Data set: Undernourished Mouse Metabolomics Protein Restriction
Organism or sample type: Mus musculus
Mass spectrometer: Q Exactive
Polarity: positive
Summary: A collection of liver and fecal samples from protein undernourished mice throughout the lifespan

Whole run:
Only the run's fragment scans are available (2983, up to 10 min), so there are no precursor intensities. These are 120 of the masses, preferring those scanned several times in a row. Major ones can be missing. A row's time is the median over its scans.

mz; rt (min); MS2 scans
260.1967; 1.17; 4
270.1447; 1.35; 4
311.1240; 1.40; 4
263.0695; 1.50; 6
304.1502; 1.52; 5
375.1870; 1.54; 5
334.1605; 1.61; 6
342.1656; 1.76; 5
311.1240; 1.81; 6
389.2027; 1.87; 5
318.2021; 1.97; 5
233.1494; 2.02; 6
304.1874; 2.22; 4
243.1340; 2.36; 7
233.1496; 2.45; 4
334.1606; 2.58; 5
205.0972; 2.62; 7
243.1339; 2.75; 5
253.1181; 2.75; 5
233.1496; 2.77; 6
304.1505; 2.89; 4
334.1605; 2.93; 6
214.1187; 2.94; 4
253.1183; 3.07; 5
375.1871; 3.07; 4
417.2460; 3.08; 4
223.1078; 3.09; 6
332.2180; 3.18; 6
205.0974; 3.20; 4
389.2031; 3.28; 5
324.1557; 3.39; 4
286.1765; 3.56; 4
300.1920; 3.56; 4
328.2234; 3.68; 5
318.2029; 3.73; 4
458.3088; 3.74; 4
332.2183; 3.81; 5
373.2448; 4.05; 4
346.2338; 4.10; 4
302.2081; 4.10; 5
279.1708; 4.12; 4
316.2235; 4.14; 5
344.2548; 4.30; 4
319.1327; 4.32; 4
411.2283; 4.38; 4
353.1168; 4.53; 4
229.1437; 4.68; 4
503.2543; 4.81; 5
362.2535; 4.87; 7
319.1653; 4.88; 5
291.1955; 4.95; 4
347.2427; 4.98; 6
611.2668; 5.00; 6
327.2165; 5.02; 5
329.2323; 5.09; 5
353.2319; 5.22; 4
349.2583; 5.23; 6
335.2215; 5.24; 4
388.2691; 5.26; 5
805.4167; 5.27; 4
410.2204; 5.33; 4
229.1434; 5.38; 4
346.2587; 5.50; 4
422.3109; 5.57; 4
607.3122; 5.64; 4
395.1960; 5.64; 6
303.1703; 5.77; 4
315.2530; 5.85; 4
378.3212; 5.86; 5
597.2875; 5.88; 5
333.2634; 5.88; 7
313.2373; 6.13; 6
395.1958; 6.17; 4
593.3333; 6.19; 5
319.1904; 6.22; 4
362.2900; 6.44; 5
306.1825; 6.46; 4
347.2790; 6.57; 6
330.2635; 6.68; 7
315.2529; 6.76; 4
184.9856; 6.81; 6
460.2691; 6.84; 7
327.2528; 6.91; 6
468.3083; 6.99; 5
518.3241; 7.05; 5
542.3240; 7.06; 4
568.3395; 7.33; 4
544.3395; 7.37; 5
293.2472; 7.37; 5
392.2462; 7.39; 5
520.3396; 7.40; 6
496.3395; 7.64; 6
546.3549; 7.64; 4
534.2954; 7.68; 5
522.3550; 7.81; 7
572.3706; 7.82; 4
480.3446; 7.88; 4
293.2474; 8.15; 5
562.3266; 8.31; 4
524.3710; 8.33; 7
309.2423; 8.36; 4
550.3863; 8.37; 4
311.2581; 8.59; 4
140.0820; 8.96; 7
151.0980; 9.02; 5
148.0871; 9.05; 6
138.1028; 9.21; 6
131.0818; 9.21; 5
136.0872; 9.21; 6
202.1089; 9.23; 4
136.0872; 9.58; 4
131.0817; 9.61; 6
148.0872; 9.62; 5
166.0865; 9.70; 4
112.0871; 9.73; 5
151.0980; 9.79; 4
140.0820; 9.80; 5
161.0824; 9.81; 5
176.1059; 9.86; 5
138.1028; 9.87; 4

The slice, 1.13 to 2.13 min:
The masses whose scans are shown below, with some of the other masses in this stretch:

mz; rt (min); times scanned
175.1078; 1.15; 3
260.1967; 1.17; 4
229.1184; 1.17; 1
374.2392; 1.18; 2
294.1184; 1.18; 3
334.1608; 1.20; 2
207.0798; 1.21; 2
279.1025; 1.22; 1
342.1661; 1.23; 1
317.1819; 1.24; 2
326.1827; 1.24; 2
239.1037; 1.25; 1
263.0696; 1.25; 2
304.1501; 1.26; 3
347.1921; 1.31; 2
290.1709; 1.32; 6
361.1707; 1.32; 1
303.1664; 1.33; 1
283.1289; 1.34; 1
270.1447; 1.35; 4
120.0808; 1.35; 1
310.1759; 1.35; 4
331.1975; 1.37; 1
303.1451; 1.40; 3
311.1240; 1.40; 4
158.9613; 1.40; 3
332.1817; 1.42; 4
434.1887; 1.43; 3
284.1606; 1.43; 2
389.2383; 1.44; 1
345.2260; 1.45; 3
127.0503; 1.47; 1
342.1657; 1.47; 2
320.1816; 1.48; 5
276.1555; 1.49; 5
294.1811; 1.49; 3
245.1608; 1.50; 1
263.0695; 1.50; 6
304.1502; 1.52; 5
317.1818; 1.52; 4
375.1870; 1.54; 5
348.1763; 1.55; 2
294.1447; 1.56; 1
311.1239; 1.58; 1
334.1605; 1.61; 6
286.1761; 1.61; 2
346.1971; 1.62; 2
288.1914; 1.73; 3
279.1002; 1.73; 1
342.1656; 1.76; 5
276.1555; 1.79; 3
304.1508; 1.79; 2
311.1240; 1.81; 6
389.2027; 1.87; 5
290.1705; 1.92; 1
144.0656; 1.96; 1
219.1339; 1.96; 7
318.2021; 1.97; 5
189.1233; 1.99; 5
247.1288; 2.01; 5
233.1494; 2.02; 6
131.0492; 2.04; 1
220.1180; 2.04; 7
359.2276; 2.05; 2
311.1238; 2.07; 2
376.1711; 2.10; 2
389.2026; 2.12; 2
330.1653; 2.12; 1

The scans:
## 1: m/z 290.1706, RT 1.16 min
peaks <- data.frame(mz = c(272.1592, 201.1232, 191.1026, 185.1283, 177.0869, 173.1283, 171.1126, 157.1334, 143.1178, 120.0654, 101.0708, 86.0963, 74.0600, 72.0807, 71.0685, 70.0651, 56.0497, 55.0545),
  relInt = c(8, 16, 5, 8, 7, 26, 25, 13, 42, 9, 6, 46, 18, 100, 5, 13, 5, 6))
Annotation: Ion C12H24N3O5+, likely [M+H]+ of C12H23N3O5; structure open. Estimated probability 0.96.
Candidates for C12H23N3O5 [M+H]+, with the chance of each:
  8% Gly-Thr-Ile, CCC(C)C(NC(=O)C(NC(=O)CN)C(C)O)C(=O)O
  4% Ser-Ala-Ile, CCC(C)C(NC(=O)C(C)NC(=O)C(N)CO)C(=O)O
  4% Gly-Ile-Thr, CCC(C)C(NC(=O)CN)C(=O)NC(C(=O)O)C(C)O
  84% something else
Assigned peaks:
  201.1232 = C9H17N2O3+ (loss of C3H7NO2)
  191.1026 = C7H15N2O4+ (loss of C5H9NO)
  185.1283 = C9H17N2O2+ (loss of C3H7NO3)
  177.0869 = C6H13N2O4+ (loss of C6H11NO)
  173.1283 = C8H17N2O2+ (loss of C4H7NO3)
  171.1126 = C8H15N2O2+ (loss of C4H9NO3)
  157.1334 = C8H17N2O+ (loss of C4H7NO4)
  143.1178 = C7H15N2O+ (loss of C5H9NO4)
  120.0654 = C4H10NO3+ (loss of C8H14N2O2)
  101.0708 = C4H9N2O+ (loss of C8H15NO4)
  86.0963 = C5H12N+
  74.0600 = C3H8NO+
  72.0807 = C4H10N+
  70.0651 = C4H8N+
  56.0497 = C3H6N+
  55.0545 = C4H7+

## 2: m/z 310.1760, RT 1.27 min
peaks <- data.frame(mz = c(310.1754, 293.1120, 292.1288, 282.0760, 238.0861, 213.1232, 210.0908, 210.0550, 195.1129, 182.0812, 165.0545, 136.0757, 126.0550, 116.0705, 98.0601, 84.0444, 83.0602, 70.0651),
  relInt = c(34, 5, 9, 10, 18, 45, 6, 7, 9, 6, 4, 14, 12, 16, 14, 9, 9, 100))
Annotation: [M+H]+ of C15H23N3O4; probably Pro-Pro-Pro, O=C(O)C1CCCN1C(=O)C1CCCN1C(=O)C1CCCN1 or a near isomer. Estimated probability 0.76. Likely class: Polypeptides.
Assigned peaks:
  310.1754 = C15H24N3O4+ precursor
  213.1232 = C10H17N2O3+ (loss of C5H7NO)
  210.0908 = C14H12NO+
  195.1129 = C10H15N2O2+ (loss of C5H9NO2)
  182.0812 = C9H12NO3+ (loss of C6H12N2O)
  165.0545 = C9H9O3+ (loss of C6H15N3O)
  136.0757 = C8H10NO+ (loss of C7H14N2O3)
  126.0550 = C6H8NO2+ (loss of C9H16N2O2)
  116.0705 = C5H10NO2+ (loss of C10H14N2O2)
  98.0601 = C5H8NO+
  84.0444 = C4H6NO+
  83.0602 = C4H7N2+
  70.0651 = C4H8N+

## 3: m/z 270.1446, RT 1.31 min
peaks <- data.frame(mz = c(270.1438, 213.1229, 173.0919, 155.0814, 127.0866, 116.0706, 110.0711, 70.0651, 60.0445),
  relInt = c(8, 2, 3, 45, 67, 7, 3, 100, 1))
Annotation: [M+H]+ of C12H19N3O4; probably Gly-Pro-Pro, NCC(=O)N1CCCC1C(=O)N1CCCC1C(=O)O or a near isomer. Estimated probability 0.81.
Assigned peaks:
  270.1438 = C12H20N3O4+ precursor
  155.0814 = C7H11N2O2+ (loss of C5H9NO2)
  127.0866 = C6H11N2O+ (loss of C6H9NO3)
  116.0706 = C5H10NO2+ (loss of C7H10N2O2)
  70.0651 = C4H8N+

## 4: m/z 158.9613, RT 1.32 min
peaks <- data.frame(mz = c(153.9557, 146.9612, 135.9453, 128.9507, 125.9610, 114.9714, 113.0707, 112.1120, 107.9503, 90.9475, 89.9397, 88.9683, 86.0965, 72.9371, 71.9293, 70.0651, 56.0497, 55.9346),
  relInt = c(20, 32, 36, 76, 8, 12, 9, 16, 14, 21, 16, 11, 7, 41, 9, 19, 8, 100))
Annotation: Reads as salt cluster ion. Estimated probability 0.80.

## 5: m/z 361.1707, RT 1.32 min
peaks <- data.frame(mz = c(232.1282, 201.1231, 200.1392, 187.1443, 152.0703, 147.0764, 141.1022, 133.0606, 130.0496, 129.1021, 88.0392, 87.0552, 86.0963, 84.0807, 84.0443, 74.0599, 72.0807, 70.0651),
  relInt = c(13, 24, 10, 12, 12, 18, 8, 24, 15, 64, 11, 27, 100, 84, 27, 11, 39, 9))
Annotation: Ion C14H25N4O7+, likely [M+H]+ of C14H24N4O7; structure open. Estimated probability 0.95.
Candidates for C14H24N4O7 [M+H]+, with the chance of each:
  9% Glu-Val-Asn, CC(C)C(NC(=O)C(N)CCC(=O)O)C(=O)NC(CC(N)=O)C(=O)O
  3% Glu-Asn-Val, CC(C)C(NC(=O)C(CC(N)=O)NC(=O)C(N)CCC(=O)O)C(=O)O
  88% something else
Assigned peaks:
  232.1282 = C9H18N3O4+ (loss of C5H7NO3)
  201.1231 = C9H17N2O3+ (loss of C5H8N2O4)
  200.1392 = C9H18N3O2+ (loss of C5H7NO5)
  187.1443 = C9H19N2O2+ (loss of C5H6N2O5)
  152.0703 = C8H10NO2+
  147.0764 = C5H11N2O3+
  141.1022 = C7H13N2O+
  133.0606 = C4H9N2O3+
  130.0496 = C5H8NO3+
  129.1021 = C6H13N2O+
  88.0392 = C3H6NO2+
  87.0552 = C3H7N2O+
  86.0963 = C5H12N+
  84.0807 = C5H10N+
  84.0443 = C4H6NO+
  74.0599 = C3H8NO+
  72.0807 = C4H10N+
  70.0651 = C4H8N+

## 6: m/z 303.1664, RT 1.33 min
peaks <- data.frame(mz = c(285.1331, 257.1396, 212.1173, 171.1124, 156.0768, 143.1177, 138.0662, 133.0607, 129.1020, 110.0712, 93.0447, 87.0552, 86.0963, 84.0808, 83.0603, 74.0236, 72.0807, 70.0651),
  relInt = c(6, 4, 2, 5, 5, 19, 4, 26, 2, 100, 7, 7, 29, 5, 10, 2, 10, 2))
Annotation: Ion C12H23N4O5+, likely [M+H]+ of C12H22N4O5; structure open. Estimated probability 0.99.
Assigned peaks:
  171.1124 = C8H15N2O2+ (loss of C4H8N2O3)
  156.0768 = C6H10N3O2+ (loss of C6H13NO3)
  143.1177 = C7H15N2O+ (loss of C5H8N2O4)
  138.0662 = C6H8N3O+ (loss of C6H15NO4)
  133.0607 = C4H9N2O3+ (loss of C8H14N2O2)
  110.0712 = C5H8N3+ (loss of C7H15NO5)
  93.0447 = C5H5N2+
  87.0552 = C3H7N2O+
  86.0963 = C5H12N+
  84.0808 = C5H10N+
  83.0603 = C4H7N2+
  72.0807 = C4H10N+

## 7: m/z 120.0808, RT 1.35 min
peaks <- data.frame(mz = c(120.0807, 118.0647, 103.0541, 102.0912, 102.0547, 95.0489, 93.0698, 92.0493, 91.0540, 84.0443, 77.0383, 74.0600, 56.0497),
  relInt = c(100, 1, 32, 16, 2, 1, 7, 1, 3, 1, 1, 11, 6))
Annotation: Composition C8H10N+; not identified further. May be an in-source fragment. Estimated probability 1.00.
Assigned peaks:
  120.0807 = C8H10N+ precursor
  103.0541 = C8H7+ (loss of NH3)
  93.0698 = C7H9+ (loss of HCN)
  91.0540 = C7H7+ (loss of CH3N)
  56.0497 = C3H6N+ (loss of C5H4)

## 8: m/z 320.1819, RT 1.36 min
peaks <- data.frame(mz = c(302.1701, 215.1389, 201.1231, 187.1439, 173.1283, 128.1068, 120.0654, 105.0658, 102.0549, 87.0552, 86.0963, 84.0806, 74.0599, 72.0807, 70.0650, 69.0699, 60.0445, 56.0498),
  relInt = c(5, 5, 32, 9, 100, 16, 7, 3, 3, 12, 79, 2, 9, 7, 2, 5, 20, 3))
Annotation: Ion C13H26N3O6+, likely [M+H]+ of C13H25N3O6; structure open. Estimated probability 0.99.
Candidates for C13H25N3O6 [M+H]+, with the chance of each:
  43% Ser-Ile-Thr, CCC(C)C(NC(=O)C(N)CO)C(=O)NC(C(=O)O)C(C)O
  7% Ser-Leu-Thr, CC(C)CC(NC(=O)C(N)CO)C(=O)NC(C(=O)O)C(C)O
  50% something else
Assigned peaks:
  302.1701 = C13H24N3O5+ (loss of H2O)
  215.1389 = C10H19N2O3+ (loss of C3H7NO3)
  201.1231 = C9H17N2O3+ (loss of C4H9NO3)
  187.1439 = C9H19N2O2+ (loss of C4H7NO4)
  173.1283 = C8H17N2O2+ (loss of C5H9NO4)
  128.1068 = C7H14NO+ (loss of C6H12N2O5)
  120.0654 = C4H10NO3+
  87.0552 = C3H7N2O+
  86.0963 = C5H12N+
  74.0599 = C3H8NO+
  72.0807 = C4H10N+
  69.0699 = C5H9+
  60.0445 = C2H6NO+

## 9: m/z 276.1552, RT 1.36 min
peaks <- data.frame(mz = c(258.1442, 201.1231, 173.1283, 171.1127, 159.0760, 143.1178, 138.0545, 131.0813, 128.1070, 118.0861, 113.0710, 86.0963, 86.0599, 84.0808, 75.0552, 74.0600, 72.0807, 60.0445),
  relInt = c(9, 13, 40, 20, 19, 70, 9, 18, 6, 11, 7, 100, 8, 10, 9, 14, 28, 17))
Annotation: Ion C11H22N3O5+, likely [M+H]+ of C11H21N3O5; structure open. Estimated probability 0.98.
Candidates for C11H21N3O5 [M+H]+, with the chance of each:
  15% Gly-Leu-Ser, CC(C)CC(NC(=O)CN)C(=O)NC(CO)C(=O)O
  85% something else
Assigned peaks:
  258.1442 = C11H20N3O4+ (loss of H2O)
  201.1231 = C9H17N2O3+ (loss of C2H5NO2)
  173.1283 = C8H17N2O2+ (loss of C3H5NO3)
  171.1127 = C8H15N2O2+ (loss of C3H7NO3)
  159.0760 = C6H11N2O3+ (loss of C5H11NO2)
  143.1178 = C7H15N2O+ (loss of C4H7NO4)
  138.0545 = C7H8NO2+
  131.0813 = C5H11N2O2+ (loss of C6H11NO3)
  128.1070 = C7H14NO+ (loss of C4H8N2O4)
  118.0861 = C5H12NO2+ (loss of C6H10N2O3)
  113.0710 = C5H9N2O+ (loss of C6H13NO4)
  86.0963 = C5H12N+ (loss of C6H10N2O5)
  86.0599 = C4H8NO+ (loss of C7H14N2O4)
  84.0808 = C5H10N+ (loss of C6H12N2O5)
  75.0552 = C2H7N2O+
  74.0600 = C3H8NO+
  72.0807 = C4H10N+
  60.0445 = C2H6NO+

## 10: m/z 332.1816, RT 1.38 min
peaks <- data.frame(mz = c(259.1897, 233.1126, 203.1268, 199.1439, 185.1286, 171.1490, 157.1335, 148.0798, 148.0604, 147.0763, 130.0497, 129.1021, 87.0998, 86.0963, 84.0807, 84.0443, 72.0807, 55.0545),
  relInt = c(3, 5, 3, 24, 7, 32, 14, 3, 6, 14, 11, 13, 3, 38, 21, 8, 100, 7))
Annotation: Ion C14H26N3O6+, likely [M+H]+ of C14H25N3O6; structure open. Estimated probability 1.00.
Candidates for C14H25N3O6 [M+H]+, with the chance of each:
  16% Val-Val-Asp, CC(C)C(N)C(=O)NC(C(=O)NC(CC(=O)O)C(=O)O)C(C)C
  84% something else
Assigned peaks:
  233.1126 = C9H17N2O5+ (loss of C5H9NO)
  199.1439 = C10H19N2O2+ (loss of C4H7NO4)
  185.1286 = C9H17N2O2+ (loss of C5H9NO4)
  171.1490 = C9H19N2O+ (loss of C5H7NO5)
  157.1335 = C8H17N2O+ (loss of C6H9NO5)
  148.0604 = C5H10NO4+ (loss of C9H16N2O2)
  147.0763 = C5H11N2O3+ (loss of C9H15NO3)
  130.0497 = C5H8NO3+
  129.1021 = C6H13N2O+
  86.0963 = C5H12N+
  84.0807 = C5H10N+
  84.0443 = C4H6NO+
  72.0807 = C4H10N+
  55.0545 = C4H7+

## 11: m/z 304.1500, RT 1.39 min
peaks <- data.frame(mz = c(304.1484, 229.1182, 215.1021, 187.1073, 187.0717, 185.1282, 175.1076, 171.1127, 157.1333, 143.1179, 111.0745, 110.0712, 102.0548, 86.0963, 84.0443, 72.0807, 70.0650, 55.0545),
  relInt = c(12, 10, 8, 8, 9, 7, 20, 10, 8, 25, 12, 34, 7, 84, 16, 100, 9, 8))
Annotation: Ion C12H22N3O6+, likely [M+H]+ of C12H21N3O6; structure open. Estimated probability 0.98.
Candidates for C12H21N3O6 [M+H]+, with the chance of each:
  10% Val-Ala-Asp, CC(NC(=O)C(N)C(C)C)C(=O)NC(CC(=O)O)C(=O)O
  4% Gly-Ile-Asp, CCC(C)C(NC(=O)CN)C(=O)NC(CC(=O)O)C(=O)O
  86% something else
Assigned peaks:
  304.1484 = C12H22N3O6+ precursor
  229.1182 = C10H17N2O4+ (loss of C2H5NO2)
  215.1021 = C9H15N2O4+ (loss of C3H7NO2)
  187.1073 = C8H15N2O3+ (loss of C4H7NO3)
  187.0717 = C7H11N2O4+ (loss of C5H11NO2)
  185.1282 = C9H17N2O2+ (loss of C3H5NO4)
  175.1076 = C7H15N2O3+ (loss of C5H7NO3)
  171.1127 = C8H15N2O2+ (loss of C4H7NO4)
  157.1333 = C8H17N2O+ (loss of C4H5NO5)
  143.1179 = C7H15N2O+ (loss of C5H7NO5)
  110.0712 = C5H8N3+ (loss of C7H14O6)
  102.0548 = C4H8NO2+
  86.0963 = C5H12N+
  84.0443 = C4H6NO+
  72.0807 = C4H10N+
  70.0650 = C4H8N+
  55.0545 = C4H7+

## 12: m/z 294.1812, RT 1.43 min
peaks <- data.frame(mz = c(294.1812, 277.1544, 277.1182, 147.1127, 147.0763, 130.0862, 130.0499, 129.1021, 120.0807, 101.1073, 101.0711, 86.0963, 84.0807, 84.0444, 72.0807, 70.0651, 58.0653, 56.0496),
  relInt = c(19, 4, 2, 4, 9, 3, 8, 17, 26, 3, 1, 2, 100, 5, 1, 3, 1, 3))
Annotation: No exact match. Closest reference: a known compound, NCCCCC(NC(=O)Cc1ccccc1)C(=O)O ([M+H]+ 265.1547), shifted by +29.0265 (+CH3N). Ion C15H24N3O3+, neutral C15H23N3O3. The scaffold is a hypothesis.
Assigned peaks:
  294.1812 = C15H24N3O3+ precursor
  277.1544 = C15H21N2O3+ (loss of NH3)
  147.1127 = C6H15N2O2+ (loss of C9H9NO)
  130.0862 = C6H12NO2+ (loss of C9H12N2O)
  129.1021 = C6H13N2O+ (loss of C9H11NO2)
  120.0807 = C8H10N+ (loss of C7H14N2O3)
  101.1073 = C5H13N2+ (loss of C10H11NO3)
  84.0807 = C5H10N+
  56.0496 = C3H6N+

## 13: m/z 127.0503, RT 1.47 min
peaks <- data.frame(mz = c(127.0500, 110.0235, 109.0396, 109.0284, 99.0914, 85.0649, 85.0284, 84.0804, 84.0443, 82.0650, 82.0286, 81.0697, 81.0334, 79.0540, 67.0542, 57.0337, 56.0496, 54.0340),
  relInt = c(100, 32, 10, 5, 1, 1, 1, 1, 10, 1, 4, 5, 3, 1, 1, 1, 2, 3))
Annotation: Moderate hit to Thymine, Cc1cnc(O)nc1O; C5H6N2O2 as [M+H]+. The formula is firmer than the structure.
Assigned peaks:
  127.0500 = C5H7N2O2+ precursor
  110.0235 = C5H4NO2+ (loss of NH3)
  109.0396 = C5H5N2O+ (loss of H2O)
  84.0443 = C4H6NO+ (loss of HNCO)
  82.0286 = C4H4NO+ (loss of CH3NO)
  56.0496 = C3H6N+ (loss of C2HNO2)
  54.0340 = C3H4N+ (loss of C2H3NO2)

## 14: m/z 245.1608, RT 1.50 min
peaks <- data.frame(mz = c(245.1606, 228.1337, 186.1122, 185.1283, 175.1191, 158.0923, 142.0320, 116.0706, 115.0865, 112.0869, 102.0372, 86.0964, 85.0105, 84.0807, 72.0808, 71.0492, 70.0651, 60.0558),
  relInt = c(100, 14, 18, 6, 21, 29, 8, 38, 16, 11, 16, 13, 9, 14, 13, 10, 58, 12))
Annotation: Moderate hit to C4:0 N-Acyl Arginine, NC(N)=NCCCC(NC(=O)CCC)C(=O)O; C10H20N4O3 as [M+H]+. The formula is firmer than the structure.
Assigned peaks:
  245.1606 = C10H21N4O3+ precursor
  228.1337 = C10H18N3O3+ (loss of NH3)
  186.1122 = C9H16NO3+ (loss of CH5N3)
  185.1283 = C9H17N2O2+ (loss of CH4N2O)
  175.1191 = C6H15N4O2+ (loss of C4H6O)
  158.0923 = C6H12N3O2+ (loss of C4H9NO)
  116.0706 = C5H10NO2+ (loss of C5H11N3O)
  115.0865 = C5H11N2O+ (loss of C5H10N2O2)
  112.0869 = C5H10N3+ (loss of C5H11NO3)
  72.0808 = C4H10N+ (loss of C6H11N3O3)
  71.0492 = C4H7O+ (loss of C6H14N4O2)
  70.0651 = C4H8N+ (loss of C6H13N3O3)

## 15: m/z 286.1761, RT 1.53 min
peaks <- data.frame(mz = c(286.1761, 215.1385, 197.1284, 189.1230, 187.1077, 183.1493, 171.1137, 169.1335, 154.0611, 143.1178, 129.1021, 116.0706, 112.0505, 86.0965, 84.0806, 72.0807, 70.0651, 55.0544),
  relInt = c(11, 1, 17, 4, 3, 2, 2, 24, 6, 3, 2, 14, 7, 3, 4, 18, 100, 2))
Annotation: Ion C13H24N3O4+, likely [M+H]+ of C13H23N3O4; structure open. Estimated probability 0.99.
Assigned peaks:
  286.1761 = C13H24N3O4+ precursor
  197.1284 = C10H17N2O2+ (loss of C3H7NO2)
  169.1335 = C9H17N2O+ (loss of C4H7NO3)
  154.0611 = C6H8N3O2+ (loss of C7H16O2)
  116.0706 = C5H10NO2+ (loss of C8H14N2O2)
  112.0505 = C4H6N3O+ (loss of C9H18O3)
  84.0806 = C5H10N+
  72.0807 = C4H10N+
  70.0651 = C4H8N+

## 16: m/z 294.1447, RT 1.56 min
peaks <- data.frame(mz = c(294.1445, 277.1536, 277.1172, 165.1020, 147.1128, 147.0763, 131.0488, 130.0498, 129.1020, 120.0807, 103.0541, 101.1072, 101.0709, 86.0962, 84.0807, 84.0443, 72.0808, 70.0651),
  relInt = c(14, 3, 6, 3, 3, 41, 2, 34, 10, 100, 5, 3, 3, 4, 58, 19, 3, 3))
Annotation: Formula C14H19N3O4, ion [M+H]+. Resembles Phe-Gln (NC(=O)CCC(NC(=O)C(N)Cc1ccccc1)C(=O)O) but not peak for peak; possibly an isomer.
Assigned peaks:
  294.1445 = C14H20N3O4+ precursor
  277.1172 = C14H17N2O4+ (loss of NH3)
  165.1020 = C9H13N2O+ (loss of C5H7NO3)
  147.1128 = C6H15N2O2+ (loss of C8H5NO2)
  147.0763 = C5H11N2O3+ (loss of C9H9NO)
  131.0488 = C9H7O+ (loss of C5H13N3O3)
  130.0498 = C5H8NO3+ (loss of C9H12N2O)
  129.1020 = C6H13N2O+ (loss of C8H7NO3)
  120.0807 = C8H10N+ (loss of C6H10N2O4)
  101.1072 = C5H13N2+ (loss of C9H7NO4)
  101.0709 = C4H9N2O+ (loss of C10H11NO3)
  86.0962 = C5H12N+
  84.0807 = C5H10N+
  84.0443 = C4H6NO+

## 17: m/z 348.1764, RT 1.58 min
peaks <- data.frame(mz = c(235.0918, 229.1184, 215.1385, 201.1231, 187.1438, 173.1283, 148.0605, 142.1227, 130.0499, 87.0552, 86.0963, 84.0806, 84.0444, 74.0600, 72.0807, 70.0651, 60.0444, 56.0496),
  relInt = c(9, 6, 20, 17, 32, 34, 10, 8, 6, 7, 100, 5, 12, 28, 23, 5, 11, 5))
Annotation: Ion C14H26N3O7+, likely [M+H]+ of C14H25N3O7; structure open. Estimated probability 0.98. Likely class: Polypeptides.
Assigned peaks:
  235.0918 = C8H15N2O6+ (loss of C6H11NO)
  229.1184 = C10H17N2O4+ (loss of C4H9NO3)
  215.1385 = C10H19N2O3+ (loss of C4H7NO4)
  201.1231 = C9H17N2O3+ (loss of C5H9NO4)
  187.1438 = C9H19N2O2+ (loss of C5H7NO5)
  173.1283 = C8H17N2O2+ (loss of C6H9NO5)
  148.0605 = C5H10NO4+
  142.1227 = C8H16NO+
  130.0499 = C5H8NO3+
  87.0552 = C3H7N2O+
  86.0963 = C5H12N+
  84.0806 = C5H10N+
  84.0444 = C4H6NO+
  74.0600 = C3H8NO+
  72.0807 = C4H10N+
  70.0651 = C4H8N+
  60.0444 = C2H6NO+
  56.0496 = C3H6N+

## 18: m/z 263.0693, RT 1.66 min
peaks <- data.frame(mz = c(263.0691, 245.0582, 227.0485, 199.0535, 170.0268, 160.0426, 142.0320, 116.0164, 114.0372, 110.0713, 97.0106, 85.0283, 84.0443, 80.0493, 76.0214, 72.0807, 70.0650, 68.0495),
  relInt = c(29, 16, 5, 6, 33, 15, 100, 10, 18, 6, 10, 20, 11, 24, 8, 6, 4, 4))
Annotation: Composition C9H15N2O5S+; not identified further. Estimated probability 0.99.
Candidates for C9H16N2O6S [M+H-H2O]+, with the chance of each:
  16% O=C(O)CCC(O)NC(CS)C(=O)NCC(=O)O (in silico)
  84% something else
Assigned peaks:
  263.0691 = C9H15N2O5S+ precursor
  245.0582 = C9H13N2O4S+ (loss of H2O)
  227.0485 = C9H11N2O3S+ (loss of 2 H2O)
  199.0535 = C8H11N2O2S+ (loss of CH2O2 + H2O)
  170.0268 = C7H8NO2S+ (loss of C2H7NO3)
  160.0426 = C6H10NO2S+ (loss of C3H5NO3)
  142.0320 = C6H8NOS+ (loss of C3H7NO4)
  116.0164 = C4H6NOS+ (loss of C5H9NO4)
  114.0372 = C5H8NS+ (loss of C4H7NO5)
  97.0106 = C5H5S+ (loss of C4H10N2O5)
  85.0283 = C4H5O2+ (loss of C5H10N2O3S)
  84.0443 = C4H6NO+ (loss of C5H9NO4S)
  80.0493 = C5H6N+ (loss of C4H9NO5S)
  76.0214 = C2H6NS+ (loss of C7H9NO5)
  72.0807 = C4H10N+ (loss of C5H5NO5S)
  70.0650 = C4H8N+ (loss of C5H7NO5S)
  68.0495 = C4H6N+ (loss of C5H9NO5S)

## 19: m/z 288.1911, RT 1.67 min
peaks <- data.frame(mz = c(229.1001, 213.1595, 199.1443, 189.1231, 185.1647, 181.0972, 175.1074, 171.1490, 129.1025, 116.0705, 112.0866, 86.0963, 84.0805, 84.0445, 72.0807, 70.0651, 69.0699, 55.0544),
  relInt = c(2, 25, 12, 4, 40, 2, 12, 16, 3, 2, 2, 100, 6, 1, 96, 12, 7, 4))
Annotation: Ion C13H26N3O4+, likely [M+H]+ of C13H25N3O4; structure open. Estimated probability 0.99.
Candidates for C13H25N3O4 [M+H]+, with the chance of each:
  43% Ile-Val-Gly, CCC(C)C(N)C(=O)NC(C(=O)NCC(=O)O)C(C)C
  4% Val-Ile-Gly, CCC(C)C(NC(=O)C(N)C(C)C)C(=O)NCC(=O)O
  53% something else
Assigned peaks:
  213.1595 = C11H21N2O2+ (loss of C2H5NO2)
  199.1443 = C10H19N2O2+ (loss of C3H7NO2)
  189.1231 = C8H17N2O3+ (loss of C5H9NO)
  185.1647 = C10H21N2O+ (loss of C3H5NO3)
  175.1074 = C7H15N2O3+ (loss of C6H11NO)
  171.1490 = C9H19N2O+ (loss of C4H7NO3)
  86.0963 = C5H12N+
  84.0805 = C5H10N+
  72.0807 = C4H10N+
  70.0651 = C4H8N+
  69.0699 = C5H9+

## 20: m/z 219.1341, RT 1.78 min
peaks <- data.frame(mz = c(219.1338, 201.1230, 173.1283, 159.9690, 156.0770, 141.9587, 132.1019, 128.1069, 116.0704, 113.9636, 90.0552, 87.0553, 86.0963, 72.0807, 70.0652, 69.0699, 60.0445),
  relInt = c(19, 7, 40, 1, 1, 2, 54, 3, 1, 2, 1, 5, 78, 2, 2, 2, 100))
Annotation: [M+H]+, C9H18N2O4, CC(C)CC(NC(=O)C(N)CO)C(=O)O, Serylleucine [level 2] No standard was run, so an isomer is possible.
Assigned peaks:
  219.1338 = C9H19N2O4+ precursor
  201.1230 = C9H17N2O3+ (loss of H2O)
  173.1283 = C8H17N2O2+ (loss of CH2O2)
  132.1019 = C6H14NO2+ (loss of C3H5NO2)
  128.1069 = C7H14NO+ (loss of C2H5NO3)
  90.0552 = C3H8NO2+ (loss of C6H11NO2)
  87.0553 = C3H7N2O+ (loss of C6H12O3)
  86.0963 = C5H12N+ (loss of C4H7NO4)
  72.0807 = C4H10N+ (loss of C5H9NO4)
  70.0652 = C4H8N+ (loss of C5H11NO4)
  60.0445 = C2H6NO+ (loss of C7H13NO3)

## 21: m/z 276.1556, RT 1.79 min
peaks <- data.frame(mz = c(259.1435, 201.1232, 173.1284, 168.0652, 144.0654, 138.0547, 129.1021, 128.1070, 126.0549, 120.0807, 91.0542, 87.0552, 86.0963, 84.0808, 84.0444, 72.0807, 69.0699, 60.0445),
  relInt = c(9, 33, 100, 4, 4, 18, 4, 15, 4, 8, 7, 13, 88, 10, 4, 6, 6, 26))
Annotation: Level 3: related to the [M+H]+ ion of Ser-Ile, CCC(C)C(NC(=O)C(N)CO)C(=O)O, with +C2H3NO (+57.0215 Da). That gives C11H21N3O5 ([M+H]+). The scaffold is a hypothesis.
Assigned peaks:
  201.1232 = C9H17N2O3+ (loss of C2H5NO2)
  173.1284 = C8H17N2O2+ (loss of C3H5NO3)
  129.1021 = C6H13N2O+ (loss of C5H9NO4)
  128.1070 = C7H14NO+ (loss of C4H8N2O4)
  87.0552 = C3H7N2O+ (loss of C8H15NO4)
  86.0963 = C5H12N+ (loss of C6H10N2O5)
  84.0808 = C5H10N+ (loss of C6H12N2O5)
  84.0444 = C4H6NO+ (loss of C7H16N2O4)
  72.0807 = C4H10N+
  69.0699 = C5H9+
  60.0445 = C2H6NO+

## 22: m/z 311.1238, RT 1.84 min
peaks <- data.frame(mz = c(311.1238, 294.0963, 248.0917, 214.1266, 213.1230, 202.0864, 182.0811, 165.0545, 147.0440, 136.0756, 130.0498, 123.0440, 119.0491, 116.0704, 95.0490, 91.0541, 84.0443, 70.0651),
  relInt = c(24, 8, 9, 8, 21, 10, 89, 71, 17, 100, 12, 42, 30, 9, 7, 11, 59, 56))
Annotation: [M+H]+ of C14H18N2O6. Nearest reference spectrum Glutamyltyrosine, NC(CCC(=O)NC(Cc1ccc(O)cc1)C(=O)O)C(=O)O; the fit is partial, so an isomer is as likely.
Assigned peaks:
  311.1238 = C14H19N2O6+ precursor
  294.0963 = C14H16NO6+ (loss of NH3)
  248.0917 = C13H14NO4+ (loss of CH5NO2)
  202.0864 = C12H12NO2+ (loss of C2H7NO4)
  182.0811 = C9H12NO3+ (loss of C5H7NO3)
  165.0545 = C9H9O3+ (loss of C5H10N2O3)
  147.0440 = C9H7O2+ (loss of C5H12N2O4)
  136.0756 = C8H10NO+ (loss of C6H9NO5)
  130.0498 = C5H8NO3+ (loss of C9H11NO3)
  123.0440 = C7H7O2+ (loss of C7H12N2O4)
  119.0491 = C8H7O+ (loss of C6H12N2O5)
  95.0490 = C6H7O+
  91.0541 = C7H7+
  84.0443 = C4H6NO+

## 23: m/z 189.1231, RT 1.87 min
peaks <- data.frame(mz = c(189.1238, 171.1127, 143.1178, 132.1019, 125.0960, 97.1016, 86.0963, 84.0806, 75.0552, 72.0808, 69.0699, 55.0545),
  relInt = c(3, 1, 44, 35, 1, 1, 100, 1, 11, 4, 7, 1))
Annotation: Composition C8H17N2O3+; not identified further. Estimated probability 1.00.
Assigned peaks:
  189.1238 = C8H17N2O3+ precursor
  143.1178 = C7H15N2O+ (loss of CH2O2)
  132.1019 = C6H14NO2+ (loss of C2H3NO)
  86.0963 = C5H12N+ (loss of C3H5NO3)
  75.0552 = C2H7N2O+ (loss of C6H10O2)
  69.0699 = C5H9+ (loss of C3H8N2O3)

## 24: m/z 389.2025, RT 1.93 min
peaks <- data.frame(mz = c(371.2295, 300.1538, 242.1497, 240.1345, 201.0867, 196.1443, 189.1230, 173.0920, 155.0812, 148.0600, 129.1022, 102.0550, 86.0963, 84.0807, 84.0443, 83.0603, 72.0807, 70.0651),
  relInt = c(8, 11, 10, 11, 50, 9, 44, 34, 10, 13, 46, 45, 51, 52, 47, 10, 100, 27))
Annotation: Ion C16H29N4O7+, likely [M+H]+ of C16H28N4O7; structure open. Estimated probability 0.97.
Assigned peaks:
  242.1497 = C11H20N3O3+ (loss of C5H9NO4)
  240.1345 = C11H18N3O3+ (loss of C5H11NO4)
  201.0867 = C8H13N2O4+ (loss of C8H16N2O3)
  196.1443 = C10H18N3O+ (loss of C6H11NO6)
  189.1230 = C8H17N2O3+
  173.0920 = C7H13N2O3+
  155.0812 = C7H11N2O2+
  148.0600 = C5H10NO4+
  129.1022 = C6H13N2O+
  102.0550 = C4H8NO2+
  86.0963 = C5H12N+
  84.0807 = C5H10N+
  84.0443 = C4H6NO+
  83.0603 = C4H7N2+
  72.0807 = C4H10N+
  70.0651 = C4H8N+

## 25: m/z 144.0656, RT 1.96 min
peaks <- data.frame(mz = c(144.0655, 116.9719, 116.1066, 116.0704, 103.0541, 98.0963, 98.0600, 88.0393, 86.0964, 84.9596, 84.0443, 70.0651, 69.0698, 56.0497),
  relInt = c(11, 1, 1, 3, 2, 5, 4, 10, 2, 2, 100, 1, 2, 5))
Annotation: Composition C6H10NO3+; not identified further. May be an in-source fragment. Estimated probability 1.00.
Assigned peaks:
  144.0655 = C6H10NO3+ precursor
  88.0393 = C3H6NO2+ (loss of C3H4O)
  84.0443 = C4H6NO+ (loss of C2H4O2)
  56.0497 = C3H6N+ (loss of C3H4O3)

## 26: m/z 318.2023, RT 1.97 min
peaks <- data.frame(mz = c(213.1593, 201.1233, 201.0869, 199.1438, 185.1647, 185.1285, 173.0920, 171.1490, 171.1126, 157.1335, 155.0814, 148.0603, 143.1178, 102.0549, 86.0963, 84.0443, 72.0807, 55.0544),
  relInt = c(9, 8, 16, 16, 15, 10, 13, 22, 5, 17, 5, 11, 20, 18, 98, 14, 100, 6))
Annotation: Ion C14H28N3O5+, likely [M+H]+ of C14H27N3O5; structure open. Estimated probability 0.97.
Assigned peaks:
  213.1593 = C11H21N2O2+ (loss of C3H7NO3)
  201.1233 = C9H17N2O3+ (loss of C5H11NO2)
  201.0869 = C8H13N2O4+ (loss of C6H15NO)
  199.1438 = C10H19N2O2+ (loss of C4H9NO3)
  185.1647 = C10H21N2O+ (loss of C4H7NO4)
  185.1285 = C9H17N2O2+ (loss of C5H11NO3)
  173.0920 = C7H13N2O3+ (loss of C7H15NO2)
  171.1490 = C9H19N2O+ (loss of C5H9NO4)
  171.1126 = C8H15N2O2+ (loss of C6H13NO3)
  157.1335 = C8H17N2O+ (loss of C6H11NO4)
  155.0814 = C7H11N2O2+ (loss of C7H17NO3)
  148.0603 = C5H10NO4+ (loss of C9H18N2O)
  143.1178 = C7H15N2O+ (loss of C7H13NO4)
  102.0549 = C4H8NO2+
  86.0963 = C5H12N+
  84.0443 = C4H6NO+
  72.0807 = C4H10N+
  55.0544 = C4H7+

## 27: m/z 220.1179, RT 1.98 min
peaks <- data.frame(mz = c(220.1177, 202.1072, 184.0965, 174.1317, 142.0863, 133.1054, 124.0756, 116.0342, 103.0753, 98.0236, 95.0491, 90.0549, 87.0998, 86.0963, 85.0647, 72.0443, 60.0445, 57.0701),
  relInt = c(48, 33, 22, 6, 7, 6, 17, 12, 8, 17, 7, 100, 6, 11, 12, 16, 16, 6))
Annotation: [M+H]+ of pantothenic acid (C9H17NO5); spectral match. CC(C)(CO)C(O)C(=O)NCCC(=O)O.
Assigned peaks:
  220.1177 = C9H18NO5+ precursor
  202.1072 = C9H16NO4+ (loss of H2O)
  184.0965 = C9H14NO3+ (loss of 2 H2O)
  142.0863 = C7H12NO2+ (loss of C2H6O3)
  124.0756 = C7H10NO+
  116.0342 = C4H6NO3+ (*C(=O)NCCC(=O)O)
  103.0753 = C5H11O2+ (*C(O)C(C)(C)CO)
  98.0236 = C4H4NO2+
  95.0491 = C6H7O+
  90.0549 = C3H8NO2+ (loss of C6H10O3)
  86.0963 = C5H12N+ (loss of C4H6O5)
  85.0647 = C5H9O+ (loss of C4H9NO4)
  72.0443 = C3H6NO+ (loss of C6H12O4)
  57.0701 = C4H9+ (loss of C5H9NO5)

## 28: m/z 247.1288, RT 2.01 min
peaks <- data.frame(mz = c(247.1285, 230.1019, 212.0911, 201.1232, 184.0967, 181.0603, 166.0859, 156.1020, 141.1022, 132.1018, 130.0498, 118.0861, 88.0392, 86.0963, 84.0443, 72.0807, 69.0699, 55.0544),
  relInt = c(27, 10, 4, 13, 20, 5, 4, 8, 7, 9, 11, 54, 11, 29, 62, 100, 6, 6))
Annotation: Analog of gamma-Glutamylleucine (CC(C)CC(NC(=O)CCC(N)C(=O)O)C(=O)O); mass difference -14.0157, -CH2. So [M+H]+ of C10H18N2O5. Treat the relationship as a lead only.
Assigned peaks:
  247.1285 = C10H19N2O5+ precursor
  230.1019 = C10H16NO5+ (loss of NH3)
  184.0967 = C9H14NO3+ (loss of CH5NO2)
  156.1020 = C8H14NO2+ (loss of C2H5NO3)
  132.1018 = C6H14NO2+ (loss of C4H5NO3)
  130.0498 = C5H8NO3+ (loss of C5H11NO2)
  118.0861 = C5H12NO2+ (loss of C5H7NO3)
  88.0392 = C3H6NO2+ (loss of C7H13NO3)
  86.0963 = C5H12N+ (loss of C5H7NO5)
  84.0443 = C4H6NO+ (loss of C6H13NO4)
  72.0807 = C4H10N+ (loss of C6H9NO5)

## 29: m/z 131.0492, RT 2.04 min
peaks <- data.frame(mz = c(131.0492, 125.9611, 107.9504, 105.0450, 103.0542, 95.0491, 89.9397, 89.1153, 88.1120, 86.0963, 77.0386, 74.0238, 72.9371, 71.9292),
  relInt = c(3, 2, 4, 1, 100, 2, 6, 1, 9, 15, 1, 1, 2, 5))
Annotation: Level 2: Cinnamic acid | C9H8O2 | [M+H-H2O]+ | O=C(O)C=Cc1ccccc1.
Assigned peaks:
  131.0492 = C9H7O+ precursor
  103.0542 = C8H7+ (loss of CO)

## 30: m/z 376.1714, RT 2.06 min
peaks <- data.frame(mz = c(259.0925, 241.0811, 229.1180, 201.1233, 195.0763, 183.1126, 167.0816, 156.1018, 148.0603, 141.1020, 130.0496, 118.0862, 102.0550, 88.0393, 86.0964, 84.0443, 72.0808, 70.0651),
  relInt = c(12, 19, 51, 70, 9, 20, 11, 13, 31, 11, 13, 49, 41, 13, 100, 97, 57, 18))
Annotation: Ion C15H26N3O8+, likely [M+H]+ of C15H25N3O8; structure open. Estimated probability 0.95.
Candidates for C15H25N3O8 [M+H]+, with the chance of each:
  7% Asp-Ile-Glu, CCC(C)C(NC(=O)C(N)CC(=O)O)C(=O)NC(CCC(=O)O)C(=O)O
  5% Asp-Leu-Glu, CC(C)CC(NC(=O)C(N)CC(=O)O)C(=O)NC(CCC(=O)O)C(=O)O
  88% something else
Assigned peaks:
  259.0925 = C10H15N2O6+ (loss of C5H11NO2)
  241.0811 = C10H13N2O5+ (loss of C5H13NO3)
  229.1180 = C10H17N2O4+ (loss of C5H9NO4)
  201.1233 = C9H17N2O3+ (loss of C6H9NO5)
  195.0763 = C9H11N2O3+ (loss of C6H15NO5)
  183.1126 = C9H15N2O2+ (loss of C6H11NO6)
  167.0816 = C8H11N2O2+
  156.1018 = C8H14NO2+
  148.0603 = C5H10NO4+
  141.1020 = C7H13N2O+
  130.0496 = C5H8NO3+
  118.0862 = C5H12NO2+
  102.0550 = C4H8NO2+
  88.0393 = C3H6NO2+
  86.0964 = C5H12N+
  84.0443 = C4H6NO+
  72.0808 = C4H10N+
  70.0651 = C4H8N+

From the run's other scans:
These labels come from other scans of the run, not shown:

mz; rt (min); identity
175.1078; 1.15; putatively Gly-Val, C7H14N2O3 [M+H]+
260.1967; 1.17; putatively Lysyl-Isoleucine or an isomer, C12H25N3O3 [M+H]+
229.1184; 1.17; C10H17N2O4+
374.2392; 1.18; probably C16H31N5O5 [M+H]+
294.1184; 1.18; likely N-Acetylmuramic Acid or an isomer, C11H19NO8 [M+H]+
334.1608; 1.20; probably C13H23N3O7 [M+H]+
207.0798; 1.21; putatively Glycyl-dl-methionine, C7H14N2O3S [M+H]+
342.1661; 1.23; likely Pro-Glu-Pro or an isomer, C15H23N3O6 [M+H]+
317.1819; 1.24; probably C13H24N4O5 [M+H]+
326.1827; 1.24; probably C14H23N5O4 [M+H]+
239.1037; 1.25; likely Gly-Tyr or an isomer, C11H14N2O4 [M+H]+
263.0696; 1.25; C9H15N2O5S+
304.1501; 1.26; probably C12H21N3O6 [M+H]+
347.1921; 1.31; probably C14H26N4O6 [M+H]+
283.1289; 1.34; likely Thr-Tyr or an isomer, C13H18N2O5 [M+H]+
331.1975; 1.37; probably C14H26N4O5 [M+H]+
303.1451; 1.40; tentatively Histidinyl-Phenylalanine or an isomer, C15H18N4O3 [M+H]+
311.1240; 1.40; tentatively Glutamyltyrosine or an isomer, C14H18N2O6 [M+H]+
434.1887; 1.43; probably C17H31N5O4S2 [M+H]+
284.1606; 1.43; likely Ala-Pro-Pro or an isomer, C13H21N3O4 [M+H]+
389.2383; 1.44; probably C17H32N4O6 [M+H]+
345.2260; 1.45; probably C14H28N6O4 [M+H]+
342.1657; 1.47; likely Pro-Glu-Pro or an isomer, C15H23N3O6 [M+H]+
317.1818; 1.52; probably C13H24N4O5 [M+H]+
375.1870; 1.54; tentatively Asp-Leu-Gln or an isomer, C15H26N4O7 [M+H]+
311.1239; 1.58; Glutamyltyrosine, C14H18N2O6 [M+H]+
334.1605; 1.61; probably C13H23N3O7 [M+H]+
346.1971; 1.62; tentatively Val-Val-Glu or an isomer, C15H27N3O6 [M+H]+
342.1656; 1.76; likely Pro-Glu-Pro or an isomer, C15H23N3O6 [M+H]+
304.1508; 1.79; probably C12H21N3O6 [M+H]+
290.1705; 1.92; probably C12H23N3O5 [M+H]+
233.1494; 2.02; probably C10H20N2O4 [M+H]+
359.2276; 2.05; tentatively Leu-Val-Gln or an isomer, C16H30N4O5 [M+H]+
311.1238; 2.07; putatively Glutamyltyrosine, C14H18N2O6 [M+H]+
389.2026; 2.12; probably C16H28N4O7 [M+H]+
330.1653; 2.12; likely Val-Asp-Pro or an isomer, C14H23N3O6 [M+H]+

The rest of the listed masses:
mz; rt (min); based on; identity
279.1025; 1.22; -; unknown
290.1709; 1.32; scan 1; probably C12H23N3O5 [M+H]+
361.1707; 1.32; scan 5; probably C14H24N4O7 [M+H]+
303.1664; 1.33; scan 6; probably C12H22N4O5 [M+H]+
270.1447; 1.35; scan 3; likely Gly-Pro-Pro or an isomer, C12H19N3O4 [M+H]+
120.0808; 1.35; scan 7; C8H10N+
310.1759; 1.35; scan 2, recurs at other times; likely Pro-Pro-Pro or an isomer, C15H23N3O4 [M+H]+ (perhaps background, or a peak's tail)
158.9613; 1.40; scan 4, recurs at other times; probably a salt cluster ion (perhaps background, or a peak's tail)
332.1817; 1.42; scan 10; probably C14H25N3O6 [M+H]+
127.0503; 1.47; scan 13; tentatively Thymine or an isomer, C5H6N2O2 [M+H]+
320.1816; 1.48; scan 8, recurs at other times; probably C13H25N3O6 [M+H]+ (perhaps background, or a peak's tail)
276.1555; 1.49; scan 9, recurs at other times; probably C11H21N3O5 [M+H]+ (perhaps background, or a peak's tail)
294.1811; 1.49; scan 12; probably C15H23N3O3 [M+H]+
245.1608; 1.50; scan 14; tentatively C4:0 N-Acyl Arginine or an isomer, C10H20N4O3 [M+H]+
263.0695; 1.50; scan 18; C9H15N2O5S+
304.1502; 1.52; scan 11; probably C12H21N3O6 [M+H]+
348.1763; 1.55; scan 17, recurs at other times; probably C14H25N3O7 [M+H]+ (perhaps background, or a peak's tail)
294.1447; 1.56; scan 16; tentatively Phe-Gln or an isomer, C14H19N3O4 [M+H]+
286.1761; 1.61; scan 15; probably C13H23N3O4 [M+H]+
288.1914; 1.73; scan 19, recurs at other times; probably C13H25N3O4 [M+H]+ (perhaps background, or a peak's tail)
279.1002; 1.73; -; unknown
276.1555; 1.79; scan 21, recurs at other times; probably C11H21N3O5 [M+H]+ (perhaps background, or a peak's tail)
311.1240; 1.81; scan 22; tentatively Glutamyltyrosine or an isomer, C14H18N2O6 [M+H]+
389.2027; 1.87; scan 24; probably C16H28N4O7 [M+H]+
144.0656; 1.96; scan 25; C6H10NO3+
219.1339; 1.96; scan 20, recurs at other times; putatively Serylleucine or an isomer, C9H18N2O4 [M+H]+ (perhaps background, or a peak's tail)
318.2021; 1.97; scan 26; probably C14H27N3O5 [M+H]+
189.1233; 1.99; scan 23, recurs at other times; C8H17N2O3+ (perhaps background, or a peak's tail)
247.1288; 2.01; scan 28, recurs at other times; probably C10H18N2O5 [M+H]+ (perhaps background, or a peak's tail)
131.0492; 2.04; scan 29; putatively Cinnamic acid, C9H8O2 [M+H-H2O]+
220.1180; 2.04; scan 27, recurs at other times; putatively pantothenic acid, C9H17NO5 [M+H]+ (perhaps background, or a peak's tail)
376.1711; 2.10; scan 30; probably C15H25N3O8 [M+H]+